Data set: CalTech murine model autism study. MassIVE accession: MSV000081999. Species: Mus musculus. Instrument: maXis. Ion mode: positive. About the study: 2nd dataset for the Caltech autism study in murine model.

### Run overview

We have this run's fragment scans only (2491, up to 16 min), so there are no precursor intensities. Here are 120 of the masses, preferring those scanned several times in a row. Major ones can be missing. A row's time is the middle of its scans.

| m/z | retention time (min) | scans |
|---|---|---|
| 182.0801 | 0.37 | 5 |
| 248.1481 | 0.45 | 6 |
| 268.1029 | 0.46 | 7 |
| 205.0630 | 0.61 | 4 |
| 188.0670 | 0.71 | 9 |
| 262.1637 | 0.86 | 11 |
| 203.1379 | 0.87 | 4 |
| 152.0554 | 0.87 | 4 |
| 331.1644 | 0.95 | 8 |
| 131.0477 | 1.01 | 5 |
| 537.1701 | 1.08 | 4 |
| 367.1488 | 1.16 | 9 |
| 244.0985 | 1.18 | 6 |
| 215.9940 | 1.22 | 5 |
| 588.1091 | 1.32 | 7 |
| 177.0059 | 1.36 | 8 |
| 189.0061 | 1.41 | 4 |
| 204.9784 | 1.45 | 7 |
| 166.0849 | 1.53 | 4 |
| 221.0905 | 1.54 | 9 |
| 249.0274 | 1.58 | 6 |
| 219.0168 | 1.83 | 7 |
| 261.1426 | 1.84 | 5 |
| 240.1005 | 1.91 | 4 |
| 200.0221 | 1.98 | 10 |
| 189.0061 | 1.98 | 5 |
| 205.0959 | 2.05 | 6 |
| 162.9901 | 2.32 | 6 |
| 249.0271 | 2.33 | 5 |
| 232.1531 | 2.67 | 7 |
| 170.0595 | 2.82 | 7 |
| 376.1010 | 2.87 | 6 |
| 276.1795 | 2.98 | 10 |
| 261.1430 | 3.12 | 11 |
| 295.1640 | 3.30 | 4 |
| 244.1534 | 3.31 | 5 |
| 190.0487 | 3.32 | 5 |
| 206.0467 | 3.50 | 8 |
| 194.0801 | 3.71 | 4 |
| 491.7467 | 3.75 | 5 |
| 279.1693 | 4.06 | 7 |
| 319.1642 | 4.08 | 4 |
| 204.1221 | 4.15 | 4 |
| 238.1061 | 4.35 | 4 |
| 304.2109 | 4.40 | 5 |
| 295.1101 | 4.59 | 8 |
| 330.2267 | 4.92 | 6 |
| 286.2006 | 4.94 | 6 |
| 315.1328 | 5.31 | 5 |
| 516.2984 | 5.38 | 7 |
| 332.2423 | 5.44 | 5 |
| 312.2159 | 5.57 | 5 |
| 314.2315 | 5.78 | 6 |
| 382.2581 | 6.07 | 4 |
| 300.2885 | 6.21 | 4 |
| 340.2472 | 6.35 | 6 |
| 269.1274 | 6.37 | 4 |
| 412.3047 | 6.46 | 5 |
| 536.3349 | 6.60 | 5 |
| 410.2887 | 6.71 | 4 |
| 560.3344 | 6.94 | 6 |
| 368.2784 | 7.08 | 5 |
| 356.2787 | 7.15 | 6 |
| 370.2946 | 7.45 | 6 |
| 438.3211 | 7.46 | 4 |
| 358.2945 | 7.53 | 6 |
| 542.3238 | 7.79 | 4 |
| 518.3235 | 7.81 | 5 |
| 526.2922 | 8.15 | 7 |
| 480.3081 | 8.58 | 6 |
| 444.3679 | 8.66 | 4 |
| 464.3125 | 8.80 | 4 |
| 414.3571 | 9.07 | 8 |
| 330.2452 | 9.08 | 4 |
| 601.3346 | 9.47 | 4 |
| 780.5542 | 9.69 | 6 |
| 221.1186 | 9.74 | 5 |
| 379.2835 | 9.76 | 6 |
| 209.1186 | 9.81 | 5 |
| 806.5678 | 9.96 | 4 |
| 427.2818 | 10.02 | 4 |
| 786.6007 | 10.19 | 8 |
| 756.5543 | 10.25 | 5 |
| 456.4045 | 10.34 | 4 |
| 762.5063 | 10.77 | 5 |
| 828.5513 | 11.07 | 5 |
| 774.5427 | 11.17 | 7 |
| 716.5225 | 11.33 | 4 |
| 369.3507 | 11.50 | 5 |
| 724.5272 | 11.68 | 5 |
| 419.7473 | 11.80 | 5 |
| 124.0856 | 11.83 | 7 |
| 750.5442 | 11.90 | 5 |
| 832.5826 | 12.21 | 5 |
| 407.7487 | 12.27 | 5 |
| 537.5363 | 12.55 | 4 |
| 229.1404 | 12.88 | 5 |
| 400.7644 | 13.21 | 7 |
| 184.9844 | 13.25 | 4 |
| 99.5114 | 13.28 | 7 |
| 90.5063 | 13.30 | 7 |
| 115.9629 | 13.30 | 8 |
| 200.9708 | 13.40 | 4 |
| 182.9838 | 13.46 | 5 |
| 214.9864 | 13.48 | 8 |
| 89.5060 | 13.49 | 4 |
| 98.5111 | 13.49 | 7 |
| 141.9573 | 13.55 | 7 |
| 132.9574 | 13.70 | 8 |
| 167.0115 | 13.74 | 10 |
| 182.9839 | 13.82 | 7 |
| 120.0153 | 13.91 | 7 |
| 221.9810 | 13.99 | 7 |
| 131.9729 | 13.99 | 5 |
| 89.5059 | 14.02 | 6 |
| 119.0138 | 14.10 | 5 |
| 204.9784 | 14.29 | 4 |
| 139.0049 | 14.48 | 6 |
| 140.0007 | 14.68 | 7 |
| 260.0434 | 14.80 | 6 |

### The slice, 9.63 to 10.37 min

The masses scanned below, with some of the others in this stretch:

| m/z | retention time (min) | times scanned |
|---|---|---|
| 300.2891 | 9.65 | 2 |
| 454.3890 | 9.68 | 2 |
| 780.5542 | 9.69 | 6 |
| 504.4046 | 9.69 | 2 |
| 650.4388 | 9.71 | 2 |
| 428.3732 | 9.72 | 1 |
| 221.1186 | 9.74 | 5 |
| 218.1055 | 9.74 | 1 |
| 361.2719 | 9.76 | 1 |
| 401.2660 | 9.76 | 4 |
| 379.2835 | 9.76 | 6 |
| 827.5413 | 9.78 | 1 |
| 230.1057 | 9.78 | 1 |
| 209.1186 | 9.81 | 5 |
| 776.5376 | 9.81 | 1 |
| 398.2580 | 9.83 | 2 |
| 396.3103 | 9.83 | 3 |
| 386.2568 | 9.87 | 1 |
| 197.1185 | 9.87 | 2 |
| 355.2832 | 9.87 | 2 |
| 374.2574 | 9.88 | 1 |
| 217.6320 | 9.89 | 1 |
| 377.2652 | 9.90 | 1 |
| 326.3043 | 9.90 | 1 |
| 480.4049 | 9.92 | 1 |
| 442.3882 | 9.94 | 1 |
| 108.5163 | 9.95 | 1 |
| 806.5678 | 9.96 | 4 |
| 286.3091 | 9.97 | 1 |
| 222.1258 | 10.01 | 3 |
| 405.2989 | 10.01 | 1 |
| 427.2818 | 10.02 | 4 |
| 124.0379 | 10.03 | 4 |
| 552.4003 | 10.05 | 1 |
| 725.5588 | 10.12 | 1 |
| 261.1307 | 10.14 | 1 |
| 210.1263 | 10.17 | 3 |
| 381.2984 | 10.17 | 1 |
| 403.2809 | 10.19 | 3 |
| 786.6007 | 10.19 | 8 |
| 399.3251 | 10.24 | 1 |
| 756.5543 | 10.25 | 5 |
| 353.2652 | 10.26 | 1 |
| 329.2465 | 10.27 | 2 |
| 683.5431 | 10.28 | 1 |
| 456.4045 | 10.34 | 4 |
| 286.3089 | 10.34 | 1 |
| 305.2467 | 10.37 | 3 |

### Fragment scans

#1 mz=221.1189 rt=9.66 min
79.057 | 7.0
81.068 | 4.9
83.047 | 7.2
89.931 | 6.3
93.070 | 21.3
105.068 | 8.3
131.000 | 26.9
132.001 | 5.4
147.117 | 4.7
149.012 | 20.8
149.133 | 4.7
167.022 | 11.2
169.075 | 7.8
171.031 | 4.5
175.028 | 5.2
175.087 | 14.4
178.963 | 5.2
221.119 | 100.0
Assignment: Neutral losses: C2H2O3 to 147.117. Low-mass fragments fit 93.070 C7H9+. Formula: undetermined. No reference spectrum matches.

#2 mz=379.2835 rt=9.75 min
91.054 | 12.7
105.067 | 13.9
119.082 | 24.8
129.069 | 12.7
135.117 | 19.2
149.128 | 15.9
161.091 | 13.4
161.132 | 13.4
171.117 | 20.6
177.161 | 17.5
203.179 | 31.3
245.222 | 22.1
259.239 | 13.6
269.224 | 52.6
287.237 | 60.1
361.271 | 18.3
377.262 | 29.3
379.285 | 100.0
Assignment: Ion formula C23H39O4+; adduct and structure open. Confidence 1.00.
Assigned peaks:
  91.054 C7H7+
  129.069 C10H9+
  135.117 C10H15+
  161.132 C12H17+
  171.117 C13H15+
  177.161 C13H21+
  203.179 C15H23+
  259.239 C19H31+
  269.224 C20H29+
  287.237 C20H31O+ (loss of C3H8O3)
  361.271 C23H37O3+ (loss of H2O)
  379.285 C23H39O4+ (precursor)

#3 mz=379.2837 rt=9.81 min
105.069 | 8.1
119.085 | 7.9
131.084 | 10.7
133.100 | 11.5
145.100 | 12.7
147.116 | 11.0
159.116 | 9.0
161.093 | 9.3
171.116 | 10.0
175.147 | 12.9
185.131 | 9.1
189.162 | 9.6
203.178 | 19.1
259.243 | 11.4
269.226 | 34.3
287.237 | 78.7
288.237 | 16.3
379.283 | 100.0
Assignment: Ion formula C23H39O4+; adduct and structure open. Confidence 1.00.
Assigned peaks:
  105.069 C8H9+
  119.085 C9H11+
  131.084 C10H11+
  133.100 C10H13+
  145.100 C11H13+
  147.116 C11H15+
  159.116 C12H15+
  171.116 C13H15+
  175.147 C13H19+
  185.131 C14H17+
  189.162 C14H21+
  203.178 C15H23+
  269.226 C20H29+
  287.237 C20H31O+ (loss of C3H8O3)
  379.283 C23H39O4+ (precursor)

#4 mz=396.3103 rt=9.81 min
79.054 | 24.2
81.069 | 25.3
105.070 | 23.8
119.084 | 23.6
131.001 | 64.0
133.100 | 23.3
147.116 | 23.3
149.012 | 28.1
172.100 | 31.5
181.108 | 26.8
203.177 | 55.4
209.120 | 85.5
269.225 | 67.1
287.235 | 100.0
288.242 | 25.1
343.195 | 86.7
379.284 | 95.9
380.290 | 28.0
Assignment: Ion formula C23H42NO4+; adduct and structure open. Confidence 1.00.
Assigned peaks:
  79.054 C6H7+
  81.069 C6H9+
  105.070 C8H9+
  119.084 C9H11+
  133.100 C10H13+
  147.116 C11H15+
  203.177 C15H23+
  269.225 C20H29+
  287.235 C20H31O+
  379.284 C23H39O4+ (loss of NH3)

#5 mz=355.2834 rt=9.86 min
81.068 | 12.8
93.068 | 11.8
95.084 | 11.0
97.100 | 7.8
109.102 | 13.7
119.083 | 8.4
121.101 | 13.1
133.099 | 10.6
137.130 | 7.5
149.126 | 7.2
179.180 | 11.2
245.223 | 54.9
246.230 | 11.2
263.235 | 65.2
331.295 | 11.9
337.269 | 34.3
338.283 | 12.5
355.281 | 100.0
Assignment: Tentative: MG 18:2 (C21H38O4, [M+H]+). The chain is known only by its carbons and double bonds. Belongs to monoacylglycerol.
Assigned peaks:
  81.068 C6H9+
  95.084 C7H11+
  97.100 C7H13+
  109.102 C8H13+
  119.083 C9H11+
  121.101 C9H13+
  133.099 C10H13+
  245.223 C18H29+
  263.235 C18H31O+ (loss of C3H8O3)
  337.269 C21H37O3+ (loss of H2O)
  355.281 C21H39O4+ (precursor)

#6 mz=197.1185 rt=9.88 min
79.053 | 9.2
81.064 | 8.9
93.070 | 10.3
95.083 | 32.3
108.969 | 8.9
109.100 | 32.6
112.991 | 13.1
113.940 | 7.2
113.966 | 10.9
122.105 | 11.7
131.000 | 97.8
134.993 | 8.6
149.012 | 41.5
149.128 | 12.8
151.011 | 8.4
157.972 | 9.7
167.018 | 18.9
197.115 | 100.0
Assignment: Low-mass fragments fit 109.100 C8H13+, 93.070 C7H9+. Formula: undetermined. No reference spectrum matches.

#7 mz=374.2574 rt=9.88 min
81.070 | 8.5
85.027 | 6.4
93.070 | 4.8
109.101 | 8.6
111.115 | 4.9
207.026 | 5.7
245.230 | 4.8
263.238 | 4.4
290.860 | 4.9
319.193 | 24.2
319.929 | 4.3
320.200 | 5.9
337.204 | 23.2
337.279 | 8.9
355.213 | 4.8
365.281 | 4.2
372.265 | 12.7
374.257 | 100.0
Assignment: Low-mass fragments fit 109.101 C8H13+, 93.070 C7H9+, 81.070 C6H9+. Formula: undetermined. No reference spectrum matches.

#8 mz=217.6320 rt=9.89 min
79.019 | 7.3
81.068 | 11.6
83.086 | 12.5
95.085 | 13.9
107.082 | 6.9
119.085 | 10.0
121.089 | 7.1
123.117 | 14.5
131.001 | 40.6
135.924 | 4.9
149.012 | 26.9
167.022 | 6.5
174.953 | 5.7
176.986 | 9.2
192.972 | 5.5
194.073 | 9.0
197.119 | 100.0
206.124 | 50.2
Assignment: Formula: undetermined. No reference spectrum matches.

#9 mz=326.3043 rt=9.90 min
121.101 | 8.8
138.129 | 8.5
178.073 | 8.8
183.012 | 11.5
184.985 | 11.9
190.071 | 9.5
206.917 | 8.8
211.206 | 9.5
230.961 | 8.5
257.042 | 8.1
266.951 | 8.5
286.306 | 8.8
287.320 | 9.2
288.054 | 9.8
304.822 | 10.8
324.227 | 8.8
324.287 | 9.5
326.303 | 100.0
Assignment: Ion formula C20H40NO2+; adduct and structure open.

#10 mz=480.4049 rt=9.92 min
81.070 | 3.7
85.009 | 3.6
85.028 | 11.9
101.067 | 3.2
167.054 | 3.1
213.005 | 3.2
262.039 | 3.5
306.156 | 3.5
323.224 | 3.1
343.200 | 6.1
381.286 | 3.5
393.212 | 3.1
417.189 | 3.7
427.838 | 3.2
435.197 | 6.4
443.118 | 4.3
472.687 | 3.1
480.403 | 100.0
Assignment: Ion formula probably C29H54NO4+. A better scan would help confirm this.

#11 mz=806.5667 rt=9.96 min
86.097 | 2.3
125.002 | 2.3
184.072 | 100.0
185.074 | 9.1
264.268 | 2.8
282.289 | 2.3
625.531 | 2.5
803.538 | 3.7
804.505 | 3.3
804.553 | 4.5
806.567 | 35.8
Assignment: PC 38:6, C46H80NO8P, [M+H]+; phosphatidylcholine by its class-specific fragments.
Assigned peaks:
  184.072 C5H15NO4P+
  806.567 C46H81NO8P+ (precursor)

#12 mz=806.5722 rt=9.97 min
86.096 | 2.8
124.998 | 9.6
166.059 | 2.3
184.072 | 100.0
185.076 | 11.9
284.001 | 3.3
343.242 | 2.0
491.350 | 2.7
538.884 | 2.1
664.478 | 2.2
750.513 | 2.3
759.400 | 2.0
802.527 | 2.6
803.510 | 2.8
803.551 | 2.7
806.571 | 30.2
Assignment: Fragments are those of a phosphatidylcholine. Mass fits PC 38:6, C46H80NO8P, as [M+H]+.
Assigned peaks:
  124.998 C2H6O4P+
  184.072 C5H15NO4P+
  806.571 C46H81NO8P+ (precursor)

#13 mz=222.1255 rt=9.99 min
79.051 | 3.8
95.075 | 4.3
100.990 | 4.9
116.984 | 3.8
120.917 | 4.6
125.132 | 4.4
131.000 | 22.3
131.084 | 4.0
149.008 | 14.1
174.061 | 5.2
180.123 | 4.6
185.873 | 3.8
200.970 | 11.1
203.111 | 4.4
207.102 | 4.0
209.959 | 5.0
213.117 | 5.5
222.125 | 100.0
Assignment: Low-mass fragments fit 125.132 C9H17+. Formula: undetermined. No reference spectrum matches.

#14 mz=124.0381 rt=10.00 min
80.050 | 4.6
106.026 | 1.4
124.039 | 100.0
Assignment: Likely formula C6H5NO2 ([M+H]+, ion C6H6NO2+). Confidence 0.94.
Possible structures for C6H5NO2 [M+H]+ (probability):
  23% nicotinic acid, O=C(O)c1cccnc1
  4% Isonicotinic acid, O=C(O)c1ccncc1
  73% other
Assigned peaks:
  80.050 C5H6N+ (loss of CO2)
  124.039 C6H6NO2+ (precursor)

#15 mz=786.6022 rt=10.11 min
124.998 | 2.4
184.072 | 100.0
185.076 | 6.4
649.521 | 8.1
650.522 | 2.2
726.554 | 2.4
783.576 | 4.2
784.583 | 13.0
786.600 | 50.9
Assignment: [M+H]+ of PC 36:2, C44H84NO8P (rule-based lipid annotation). Sum composition; the individual chains are not resolved.
Assigned peaks:
  184.072 C5H15NO4P+
  786.600 C44H85NO8P+ (precursor)

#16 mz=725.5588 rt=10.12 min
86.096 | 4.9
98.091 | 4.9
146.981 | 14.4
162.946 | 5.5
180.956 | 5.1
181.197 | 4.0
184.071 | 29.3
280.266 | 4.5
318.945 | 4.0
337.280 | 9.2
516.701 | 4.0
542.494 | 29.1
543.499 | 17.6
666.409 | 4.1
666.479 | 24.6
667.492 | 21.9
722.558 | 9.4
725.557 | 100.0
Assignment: Ion formula probably C41H78N2O6P+. Confidence 0.68.
Assigned peaks:
  86.096 C5H12N+
  184.071 C5H15NO4P+
  337.280 C20H37N2O2+
  666.479 C38H69NO6P+ (loss of C3H9N)
  725.557 C41H78N2O6P+ (precursor)

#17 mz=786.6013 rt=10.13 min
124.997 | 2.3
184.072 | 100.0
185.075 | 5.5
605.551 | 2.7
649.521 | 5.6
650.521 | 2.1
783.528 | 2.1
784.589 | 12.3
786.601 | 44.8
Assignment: PC 36:2, C44H84NO8P, [M+H]+; phosphatidylcholine by its class-specific fragments.
Assigned peaks:
  184.072 C5H15NO4P+
  786.601 C44H85NO8P+ (precursor)

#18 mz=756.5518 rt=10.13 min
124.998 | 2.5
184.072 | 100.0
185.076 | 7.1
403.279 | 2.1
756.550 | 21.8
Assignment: Fragments are those of a phosphatidylcholine. Mass fits PC 34:3, C42H78NO8P, as [M+H]+. Only the total of carbons and double bonds is known.
Assigned peaks:
  184.072 C5H15NO4P+
  756.550 C42H79NO8P+ (precursor)

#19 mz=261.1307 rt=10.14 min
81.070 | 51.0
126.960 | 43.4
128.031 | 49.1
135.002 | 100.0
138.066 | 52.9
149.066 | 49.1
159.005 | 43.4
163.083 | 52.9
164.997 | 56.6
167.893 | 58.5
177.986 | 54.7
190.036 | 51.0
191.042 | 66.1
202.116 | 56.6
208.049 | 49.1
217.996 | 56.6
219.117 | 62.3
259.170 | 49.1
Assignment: Low-mass fragments fit 81.070 C6H9+. Formula: undetermined. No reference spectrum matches.

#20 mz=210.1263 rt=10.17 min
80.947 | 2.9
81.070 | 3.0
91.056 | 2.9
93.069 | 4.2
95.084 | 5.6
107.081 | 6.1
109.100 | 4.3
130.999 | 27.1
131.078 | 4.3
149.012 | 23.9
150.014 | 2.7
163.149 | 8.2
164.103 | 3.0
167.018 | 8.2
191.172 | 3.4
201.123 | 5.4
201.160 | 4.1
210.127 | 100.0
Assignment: Low-mass fragments fit 93.069 C7H9+, 81.070 C6H9+. Formula: undetermined. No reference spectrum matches.

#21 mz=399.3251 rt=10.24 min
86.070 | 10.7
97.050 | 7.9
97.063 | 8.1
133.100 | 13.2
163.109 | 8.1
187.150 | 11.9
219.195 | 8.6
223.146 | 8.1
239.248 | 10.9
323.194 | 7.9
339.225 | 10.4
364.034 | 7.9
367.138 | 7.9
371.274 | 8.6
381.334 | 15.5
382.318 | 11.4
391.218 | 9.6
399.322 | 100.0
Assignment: Ion formula probably C27H43O2+.

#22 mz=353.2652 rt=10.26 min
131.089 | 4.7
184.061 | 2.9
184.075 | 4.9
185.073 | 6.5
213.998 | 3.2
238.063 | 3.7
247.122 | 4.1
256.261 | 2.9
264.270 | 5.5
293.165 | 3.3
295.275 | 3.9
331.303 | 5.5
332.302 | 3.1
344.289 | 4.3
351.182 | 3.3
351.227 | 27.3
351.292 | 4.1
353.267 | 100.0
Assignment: Ion formula C19H38NaO4+; adduct and structure open. Another ion of the same compound would help confirm this.

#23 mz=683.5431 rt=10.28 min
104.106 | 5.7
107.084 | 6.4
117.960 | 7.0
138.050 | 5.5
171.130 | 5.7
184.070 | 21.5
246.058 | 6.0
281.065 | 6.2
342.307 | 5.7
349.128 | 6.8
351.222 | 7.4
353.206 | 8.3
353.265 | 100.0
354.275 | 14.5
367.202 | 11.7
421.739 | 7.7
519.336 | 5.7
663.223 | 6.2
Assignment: Ion formula C38H76NaO8+; adduct and structure open. A better scan would help confirm this. Confidence 0.93.
Assigned peaks:
  107.084 C8H11+

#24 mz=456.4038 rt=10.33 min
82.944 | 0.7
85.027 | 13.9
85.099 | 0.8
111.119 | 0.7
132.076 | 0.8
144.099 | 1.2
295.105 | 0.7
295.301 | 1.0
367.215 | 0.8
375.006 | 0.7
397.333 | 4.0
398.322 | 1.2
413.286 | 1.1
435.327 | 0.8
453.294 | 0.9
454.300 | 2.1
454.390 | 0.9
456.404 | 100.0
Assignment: Ion formula probably C27H54NO4+. Confidence 0.89. Likely class: Fatty Acyls.
Assigned peaks:
  85.027 C4H5O2+
  398.322 C23H44NO4+ (loss of C4H10)
  456.404 C27H54NO4+ (precursor)

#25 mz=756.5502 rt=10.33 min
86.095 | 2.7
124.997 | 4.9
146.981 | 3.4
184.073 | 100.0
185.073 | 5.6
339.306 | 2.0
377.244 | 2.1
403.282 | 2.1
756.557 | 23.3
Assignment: Likely formula C42H78NO8P ([M+H]+, ion C42H79NO8P+). Confidence 0.91. Likely class: Glycerophospholipids. A better scan would help confirm this.
Assigned peaks:
  184.073 C5H15NO4P+
  756.557 C42H79NO8P+ (precursor)

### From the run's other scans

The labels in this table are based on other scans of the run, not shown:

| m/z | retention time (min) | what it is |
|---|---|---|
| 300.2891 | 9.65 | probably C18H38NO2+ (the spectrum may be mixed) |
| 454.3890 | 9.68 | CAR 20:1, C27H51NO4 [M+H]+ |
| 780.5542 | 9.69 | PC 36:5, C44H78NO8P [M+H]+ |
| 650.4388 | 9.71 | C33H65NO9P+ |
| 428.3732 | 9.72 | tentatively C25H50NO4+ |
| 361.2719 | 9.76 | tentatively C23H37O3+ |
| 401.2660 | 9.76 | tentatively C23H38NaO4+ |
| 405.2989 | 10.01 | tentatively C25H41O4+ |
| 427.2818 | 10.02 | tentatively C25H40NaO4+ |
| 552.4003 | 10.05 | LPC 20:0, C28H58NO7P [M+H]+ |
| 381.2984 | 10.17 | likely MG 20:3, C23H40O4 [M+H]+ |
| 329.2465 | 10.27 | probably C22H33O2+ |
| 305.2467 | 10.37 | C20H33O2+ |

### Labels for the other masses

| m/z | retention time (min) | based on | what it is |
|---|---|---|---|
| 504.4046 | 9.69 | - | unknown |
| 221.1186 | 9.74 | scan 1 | unknown |
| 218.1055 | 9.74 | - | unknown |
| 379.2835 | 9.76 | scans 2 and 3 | C23H39O4+ |
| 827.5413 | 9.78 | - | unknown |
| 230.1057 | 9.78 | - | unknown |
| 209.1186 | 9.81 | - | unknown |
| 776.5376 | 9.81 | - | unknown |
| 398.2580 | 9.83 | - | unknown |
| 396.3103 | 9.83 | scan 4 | C23H42NO4+ |
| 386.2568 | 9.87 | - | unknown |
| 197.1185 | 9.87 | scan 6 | unknown |
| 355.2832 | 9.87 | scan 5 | tentatively MG 18:2 or an isomer, C21H38O4 [M+H]+ |
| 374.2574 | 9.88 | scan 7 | unknown |
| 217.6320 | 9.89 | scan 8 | unknown |
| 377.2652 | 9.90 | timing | probably [M+Na]+ of the molecule that gives 355.2832 (tentatively MG 18:2 or an isomer) |
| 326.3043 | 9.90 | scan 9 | probably C20H40NO2+ |
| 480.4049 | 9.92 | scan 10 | tentatively C29H54NO4+ |
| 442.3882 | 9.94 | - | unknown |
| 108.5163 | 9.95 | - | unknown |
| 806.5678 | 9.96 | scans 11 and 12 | PC 38:6, C46H80NO8P [M+H]+ |
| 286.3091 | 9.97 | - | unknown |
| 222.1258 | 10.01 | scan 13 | unknown |
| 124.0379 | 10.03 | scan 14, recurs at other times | probably C6H5NO2 [M+H]+ (perhaps background, or a peak's tail) |
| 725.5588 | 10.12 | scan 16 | tentatively C41H78N2O6P+ |
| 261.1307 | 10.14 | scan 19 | unknown |
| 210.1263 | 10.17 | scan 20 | unknown |
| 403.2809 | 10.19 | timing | probably [M+Na]+ of the molecule that gives 381.2984 (likely MG 20:3) |
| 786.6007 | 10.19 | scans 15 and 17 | PC 36:2, C44H84NO8P [M+H]+ |
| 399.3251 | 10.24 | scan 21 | tentatively C27H43O2+ |
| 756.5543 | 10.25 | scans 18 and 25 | PC 34:3, C42H78NO8P [M+H]+ |
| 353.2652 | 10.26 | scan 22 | probably C19H38NaO4+ |
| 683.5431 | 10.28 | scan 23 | probably C38H76NaO8+ |
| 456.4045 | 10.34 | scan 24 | tentatively C27H54NO4+ |
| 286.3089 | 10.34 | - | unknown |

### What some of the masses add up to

- At 9.87 min, 2 masses probably come from one molecule, tentatively MG 18:2 or an isomer (C21H38O4): 355.2832 [M+H]+ and 377.2652 [M+Na]+.
- At 10.17 min, 2 masses probably come from one molecule, likely MG 20:3 (C23H40O4): 381.2984 [M+H]+ and 403.2809 [M+Na]+.